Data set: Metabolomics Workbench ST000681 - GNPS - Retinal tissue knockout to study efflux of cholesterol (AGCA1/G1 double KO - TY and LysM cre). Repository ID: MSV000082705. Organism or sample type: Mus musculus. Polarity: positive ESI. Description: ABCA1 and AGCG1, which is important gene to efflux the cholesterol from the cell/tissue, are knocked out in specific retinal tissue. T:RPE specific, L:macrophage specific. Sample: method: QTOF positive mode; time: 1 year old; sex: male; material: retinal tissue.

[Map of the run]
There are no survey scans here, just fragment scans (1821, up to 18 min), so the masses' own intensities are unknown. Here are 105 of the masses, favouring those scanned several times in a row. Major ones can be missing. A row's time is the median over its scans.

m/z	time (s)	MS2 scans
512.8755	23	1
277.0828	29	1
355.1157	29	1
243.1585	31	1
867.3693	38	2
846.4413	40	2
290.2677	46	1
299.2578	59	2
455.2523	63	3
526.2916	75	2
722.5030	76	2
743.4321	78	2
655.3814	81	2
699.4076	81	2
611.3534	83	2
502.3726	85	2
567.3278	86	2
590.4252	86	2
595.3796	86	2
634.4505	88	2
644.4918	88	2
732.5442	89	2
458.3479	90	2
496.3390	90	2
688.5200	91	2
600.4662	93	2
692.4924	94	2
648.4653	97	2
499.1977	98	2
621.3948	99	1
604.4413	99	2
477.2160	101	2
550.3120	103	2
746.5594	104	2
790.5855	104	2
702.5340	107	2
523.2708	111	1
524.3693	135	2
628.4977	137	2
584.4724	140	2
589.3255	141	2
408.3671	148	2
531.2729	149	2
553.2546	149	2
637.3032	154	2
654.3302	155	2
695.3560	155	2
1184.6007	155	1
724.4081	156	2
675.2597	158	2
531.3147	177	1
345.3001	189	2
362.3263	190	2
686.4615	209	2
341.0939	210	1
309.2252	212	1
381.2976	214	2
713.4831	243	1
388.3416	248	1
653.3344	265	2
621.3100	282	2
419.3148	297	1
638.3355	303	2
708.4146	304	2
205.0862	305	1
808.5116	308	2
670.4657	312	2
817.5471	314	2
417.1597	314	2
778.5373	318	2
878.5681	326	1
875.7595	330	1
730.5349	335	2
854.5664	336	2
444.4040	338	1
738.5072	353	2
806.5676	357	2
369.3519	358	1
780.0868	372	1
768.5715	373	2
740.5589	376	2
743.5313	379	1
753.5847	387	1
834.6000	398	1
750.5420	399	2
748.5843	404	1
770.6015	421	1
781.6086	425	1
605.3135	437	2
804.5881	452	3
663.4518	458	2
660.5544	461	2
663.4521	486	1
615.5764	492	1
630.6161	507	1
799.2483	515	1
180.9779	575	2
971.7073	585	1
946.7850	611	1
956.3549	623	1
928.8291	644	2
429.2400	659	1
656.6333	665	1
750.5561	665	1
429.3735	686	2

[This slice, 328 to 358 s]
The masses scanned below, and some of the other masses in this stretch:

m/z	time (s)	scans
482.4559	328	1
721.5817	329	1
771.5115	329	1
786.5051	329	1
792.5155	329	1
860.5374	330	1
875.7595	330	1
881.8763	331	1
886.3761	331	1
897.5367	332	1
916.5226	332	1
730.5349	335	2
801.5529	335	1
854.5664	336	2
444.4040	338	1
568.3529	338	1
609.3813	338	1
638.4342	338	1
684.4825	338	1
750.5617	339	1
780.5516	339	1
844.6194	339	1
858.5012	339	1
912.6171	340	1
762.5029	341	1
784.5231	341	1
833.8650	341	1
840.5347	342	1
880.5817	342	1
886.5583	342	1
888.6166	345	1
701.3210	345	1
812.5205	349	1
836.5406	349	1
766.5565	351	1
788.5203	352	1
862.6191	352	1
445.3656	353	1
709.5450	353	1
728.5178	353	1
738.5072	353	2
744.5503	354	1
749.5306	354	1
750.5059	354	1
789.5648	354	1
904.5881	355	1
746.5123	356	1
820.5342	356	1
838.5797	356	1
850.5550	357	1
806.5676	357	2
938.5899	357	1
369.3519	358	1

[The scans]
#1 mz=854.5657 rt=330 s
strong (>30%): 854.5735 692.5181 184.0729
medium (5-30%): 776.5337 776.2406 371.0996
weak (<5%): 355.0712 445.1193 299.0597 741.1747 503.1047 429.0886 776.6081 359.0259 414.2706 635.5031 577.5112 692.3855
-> Lipid: PC 42:10 (C50H80NO8P, [M+H]+).
Assigned peaks:
184.0729 C5H15NO4P+
445.1193 C26H22O5P+
692.5181 C44H71NO3P+
776.5337 C45H77O8P+•
854.5735 C50H81NO8P+ precursor

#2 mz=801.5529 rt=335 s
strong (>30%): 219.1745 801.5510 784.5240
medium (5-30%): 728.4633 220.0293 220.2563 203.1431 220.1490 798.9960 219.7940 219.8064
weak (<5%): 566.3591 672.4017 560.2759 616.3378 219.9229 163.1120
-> [M+NH4]+ of C48H69N3O6; best candidate, uncertain: Irganox 3114, CC(C)(C)c1cc(Cn2c(=O)n(Cc3cc(C(C)(C)C)c(O)c(C(C)(C)C)c3)c(=O)n(Cc3cc(C(C)(C)C)c(O)c(C(C)(C)C)c3)c2=O)cc(C(C)(C)C)c1O. Class: Benzene and substituted derivatives.
Ranked candidates for C48H69N3O6 [M+NH4]+:
Irganox 3114, CC(C)(C)c1cc(Cn2c(=O)n(Cc3cc(C(C)(C)C)c(O)c(C(C)(C)C)c3)c(=O)n(Cc3cc(C(C)(C)C)c(O)c(C(C)(C)C)c3)c2=O)cc(C(C)(C)C)c1O, p=66%
none of these, p=34%
Assigned peaks:
203.1431 C14H19O+
219.1745 C15H23O+
566.3591 C33H48N3O5+
672.4017 C40H54N3O6+
728.4633 C44H62N3O6+ (C4H11N lost)
784.5240 C48H70N3O6+ (NH3 lost)
801.5510 C48H73N4O6+ precursor

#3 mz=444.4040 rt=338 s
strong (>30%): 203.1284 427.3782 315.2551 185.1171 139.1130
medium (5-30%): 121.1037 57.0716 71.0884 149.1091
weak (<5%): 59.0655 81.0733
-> Composition C26H54NO4+; not identified further. Class: Fatty Acyls.
Assigned peaks:
139.1130 C9H15O+
185.1171 C10H17O3+
203.1284 C10H19O4+
315.2551 C18H35O4+
427.3782 C26H51O4+ (NH3 lost)

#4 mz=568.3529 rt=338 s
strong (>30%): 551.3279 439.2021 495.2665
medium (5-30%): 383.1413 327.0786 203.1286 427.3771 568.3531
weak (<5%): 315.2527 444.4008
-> Likely formula C34H47O4P ([M+NH4]+, ion C34H51NO4P+).
Ranked candidates for C34H47O4P [M+NH4]+:
bis(2,4-ditert-butylphenyl) phenyl phosphate, CC(C)(C)c1ccc(OP(=O)(Oc2ccccc2)Oc2ccc(C(C)(C)C)cc2C(C)(C)C)c(C(C)(C)C)c1, p=22%
CC(C)(C)c1ccc(OP(=O)(Oc2ccc(C(C)(C)C)cc2)Oc2ccc(C(C)(C)C)cc2C(C)(C)C)cc1 (in silico), p=12%
none of these, p=66%
Assigned peaks:
327.0786 C18H16O4P+
383.1413 C22H24O4P+
439.2021 C26H32O4P+
495.2665 C30H40O4P+ (C4H11N lost)
551.3279 C34H48O4P+ (NH3 lost)
568.3531 C34H51NO4P+ precursor

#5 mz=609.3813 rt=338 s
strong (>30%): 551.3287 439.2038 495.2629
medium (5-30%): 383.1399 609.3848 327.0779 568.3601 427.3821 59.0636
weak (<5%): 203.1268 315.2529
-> Best ion formula, uncertain: C36H54N2O4P+. Another ion of the same compound would help confirm this.
Assigned peaks:
383.1399 C22H24O4P+
439.2038 C26H32O4P+
551.3287 C34H48O4P+ (C2H6N2 lost)
568.3601 C34H51NO4P+ (C2H3N lost)
609.3848 C36H54N2O4P+ precursor

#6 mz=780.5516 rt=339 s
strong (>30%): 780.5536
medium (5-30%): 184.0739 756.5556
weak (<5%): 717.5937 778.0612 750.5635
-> [M+H]+ of PC 36:5, C44H78NO8P (rule-based lipid annotation).
Assigned peaks:
184.0739 C5H15NO4P+
780.5536 C44H79NO8P+ precursor

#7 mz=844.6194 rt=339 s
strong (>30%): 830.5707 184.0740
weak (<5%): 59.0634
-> Best ion formula, uncertain: C50H87NO7P+.

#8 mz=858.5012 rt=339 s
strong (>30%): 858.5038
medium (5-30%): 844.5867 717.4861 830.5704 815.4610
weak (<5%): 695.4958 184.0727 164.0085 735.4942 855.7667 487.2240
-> Best ion formula, uncertain: C49H74NNaO8P+.

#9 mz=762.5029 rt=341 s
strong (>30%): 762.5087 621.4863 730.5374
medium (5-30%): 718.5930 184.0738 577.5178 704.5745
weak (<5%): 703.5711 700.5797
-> Composition C43H73NO8P+; not identified further.

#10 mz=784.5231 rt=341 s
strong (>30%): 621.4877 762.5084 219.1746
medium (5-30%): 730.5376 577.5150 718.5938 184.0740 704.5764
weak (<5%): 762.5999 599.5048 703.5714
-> Best ion formula, uncertain: C48H70N3O6+. Another ion of the same compound would help confirm this.
Assigned peaks:
219.1746 C15H23O+

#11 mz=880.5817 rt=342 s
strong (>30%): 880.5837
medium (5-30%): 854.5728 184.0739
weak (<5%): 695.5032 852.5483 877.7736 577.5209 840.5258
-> Fragments are those of a phosphatidylcholine. Mass fits PC 44:11, C52H82NO8P, as [M+H]+. Sum composition; the individual chains are not resolved.
Assigned peaks:
184.0739 C5H15NO4P+
854.5728 C50H81NO8P+ (C2H2 lost)
880.5837 C52H83NO8P+ precursor

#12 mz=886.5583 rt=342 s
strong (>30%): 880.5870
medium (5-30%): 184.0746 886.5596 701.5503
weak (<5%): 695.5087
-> Best ion formula, uncertain: C50H81NO10P+. Much of the strong signal is not assigned to this ion.

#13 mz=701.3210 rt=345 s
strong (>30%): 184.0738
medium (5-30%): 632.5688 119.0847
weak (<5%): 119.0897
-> Formula only (level 4): C39H43F3N6OS, [M+H]+.
Assigned peaks:
119.0897 C6H15S+

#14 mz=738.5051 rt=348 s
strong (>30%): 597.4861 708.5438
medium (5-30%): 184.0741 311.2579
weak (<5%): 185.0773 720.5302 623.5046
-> Composition C41H73NO8P+; not identified further.

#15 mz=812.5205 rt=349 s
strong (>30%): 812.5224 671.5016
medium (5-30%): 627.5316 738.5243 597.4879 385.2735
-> PE 42:10, C47H74NO8P, [M+H]+; phosphatidylethanolamine by its class-specific fragments.
Assigned peaks:
738.5243 C45H73NO5P+ (C2H2O3 lost)
812.5224 C47H75NO8P+ precursor

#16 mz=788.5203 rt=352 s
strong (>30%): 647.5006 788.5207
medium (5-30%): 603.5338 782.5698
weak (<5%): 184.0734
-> Level 3: PE 40:8 | C45H74NO8P | [M+H]+. Only the total of carbons and double bonds is known.
Assigned peaks:
603.5338 C39H71O4+
788.5207 C45H75NO8P+ precursor

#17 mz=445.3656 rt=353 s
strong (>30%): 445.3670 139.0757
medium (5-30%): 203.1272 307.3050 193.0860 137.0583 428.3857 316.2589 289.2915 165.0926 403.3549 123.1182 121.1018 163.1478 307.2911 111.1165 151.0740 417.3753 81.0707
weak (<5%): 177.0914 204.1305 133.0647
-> Composition C29H49O3+; not identified further.
Assigned peaks:
81.0707 C6H9+
111.1165 C8H15+
121.1018 C9H13+
123.1182 C9H15+
133.0647 C9H9O+
139.0757 C8H11O2+
163.1478 C12H19+
177.0914 C11H13O2+
193.0860 C11H13O3+
289.2915 C21H37+
417.3753 C28H49O2+ (CO lost)
445.3670 C29H49O3+ precursor

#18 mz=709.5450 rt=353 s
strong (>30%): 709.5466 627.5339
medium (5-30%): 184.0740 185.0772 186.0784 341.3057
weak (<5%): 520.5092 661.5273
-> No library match. Tentative formulas, best first: C37H78N2O8P+ 0.25.

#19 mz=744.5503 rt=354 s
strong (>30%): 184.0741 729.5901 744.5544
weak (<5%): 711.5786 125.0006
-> Composition C41H79NO8P+; not identified further.
Assigned peaks:
184.0741 C5H15NO4P+
744.5544 C41H79NO8P+ precursor

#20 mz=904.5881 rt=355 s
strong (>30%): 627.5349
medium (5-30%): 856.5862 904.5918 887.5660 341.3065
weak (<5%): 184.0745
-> [M+NH4]+ of PI 38:4, C47H83O13P (rule-based lipid annotation). Sum composition; the individual chains are not resolved.
Assigned peaks:
341.3065 C21H41O3+
627.5349 C41H71O4+
887.5660 C47H84O13P+ (NH3 lost)
904.5918 C47H87NO13P+ precursor

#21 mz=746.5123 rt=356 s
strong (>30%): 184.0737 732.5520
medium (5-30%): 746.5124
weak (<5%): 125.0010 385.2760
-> The ion is best explained as C43H73NO7P+.
Assigned peaks:
184.0737 C5H15NO4P+
746.5124 C43H73NO7P+ precursor

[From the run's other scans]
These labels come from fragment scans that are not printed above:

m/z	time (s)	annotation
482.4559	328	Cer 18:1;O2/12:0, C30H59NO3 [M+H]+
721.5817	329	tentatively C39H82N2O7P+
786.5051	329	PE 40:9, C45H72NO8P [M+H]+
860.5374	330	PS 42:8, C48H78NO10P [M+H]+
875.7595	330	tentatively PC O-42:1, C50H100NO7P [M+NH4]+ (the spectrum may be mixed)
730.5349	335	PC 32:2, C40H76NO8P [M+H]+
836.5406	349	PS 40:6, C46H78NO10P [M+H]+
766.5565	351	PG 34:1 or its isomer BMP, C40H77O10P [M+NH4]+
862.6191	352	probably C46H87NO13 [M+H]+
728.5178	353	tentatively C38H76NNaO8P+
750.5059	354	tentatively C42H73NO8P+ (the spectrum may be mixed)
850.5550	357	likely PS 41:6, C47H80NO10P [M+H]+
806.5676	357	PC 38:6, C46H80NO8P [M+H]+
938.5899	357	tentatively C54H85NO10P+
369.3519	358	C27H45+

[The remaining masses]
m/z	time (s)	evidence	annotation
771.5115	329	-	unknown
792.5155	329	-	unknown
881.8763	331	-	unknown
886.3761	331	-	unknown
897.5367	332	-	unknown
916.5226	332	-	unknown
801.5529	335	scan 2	tentatively Irganox 3114, C48H69N3O6 [M+NH4]+, usually a lab contaminant
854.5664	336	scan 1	PC 42:10, C50H80NO8P [M+H]+
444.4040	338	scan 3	C26H54NO4+
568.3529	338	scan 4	probably C34H47O4P [M+NH4]+
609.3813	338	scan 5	tentatively C36H54N2O4P+
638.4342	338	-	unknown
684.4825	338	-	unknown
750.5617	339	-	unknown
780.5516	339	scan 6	PC 36:5, C44H78NO8P [M+H]+
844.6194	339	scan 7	tentatively C50H87NO7P+
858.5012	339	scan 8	tentatively C49H74NNaO8P+
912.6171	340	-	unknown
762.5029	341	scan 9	probably C43H73NO8P+
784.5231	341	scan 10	tentatively C48H70N3O6+
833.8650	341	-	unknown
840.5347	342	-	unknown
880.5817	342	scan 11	PC 44:11, C52H82NO8P [M+H]+
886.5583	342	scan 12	tentatively C50H81NO10P+ (the spectrum may be mixed)
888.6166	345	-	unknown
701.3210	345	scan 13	probably C39H43F3N6OS [M+H]+
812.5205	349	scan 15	PE 42:10, C47H74NO8P [M+H]+
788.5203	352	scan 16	PE 40:8, C45H74NO8P [M+H]+
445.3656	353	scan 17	C29H49O3+
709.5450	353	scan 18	unknown
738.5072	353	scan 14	probably C41H73NO8P+
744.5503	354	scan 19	C41H79NO8P+
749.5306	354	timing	probably [M+H]+ of the molecule that gives 766.5565 (PG 34:1 or its isomer BMP)
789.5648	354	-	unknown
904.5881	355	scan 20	PI 38:4, C47H83O13P [M+NH4]+
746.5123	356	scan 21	C43H73NO7P+
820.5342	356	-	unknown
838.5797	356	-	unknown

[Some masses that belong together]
- At 351 s, 2 masses probably come from one molecule, PG 34:1 or its isomer BMP (C40H77O10P): 766.5565 [M+NH4]+ and 749.5306 [M+H]+.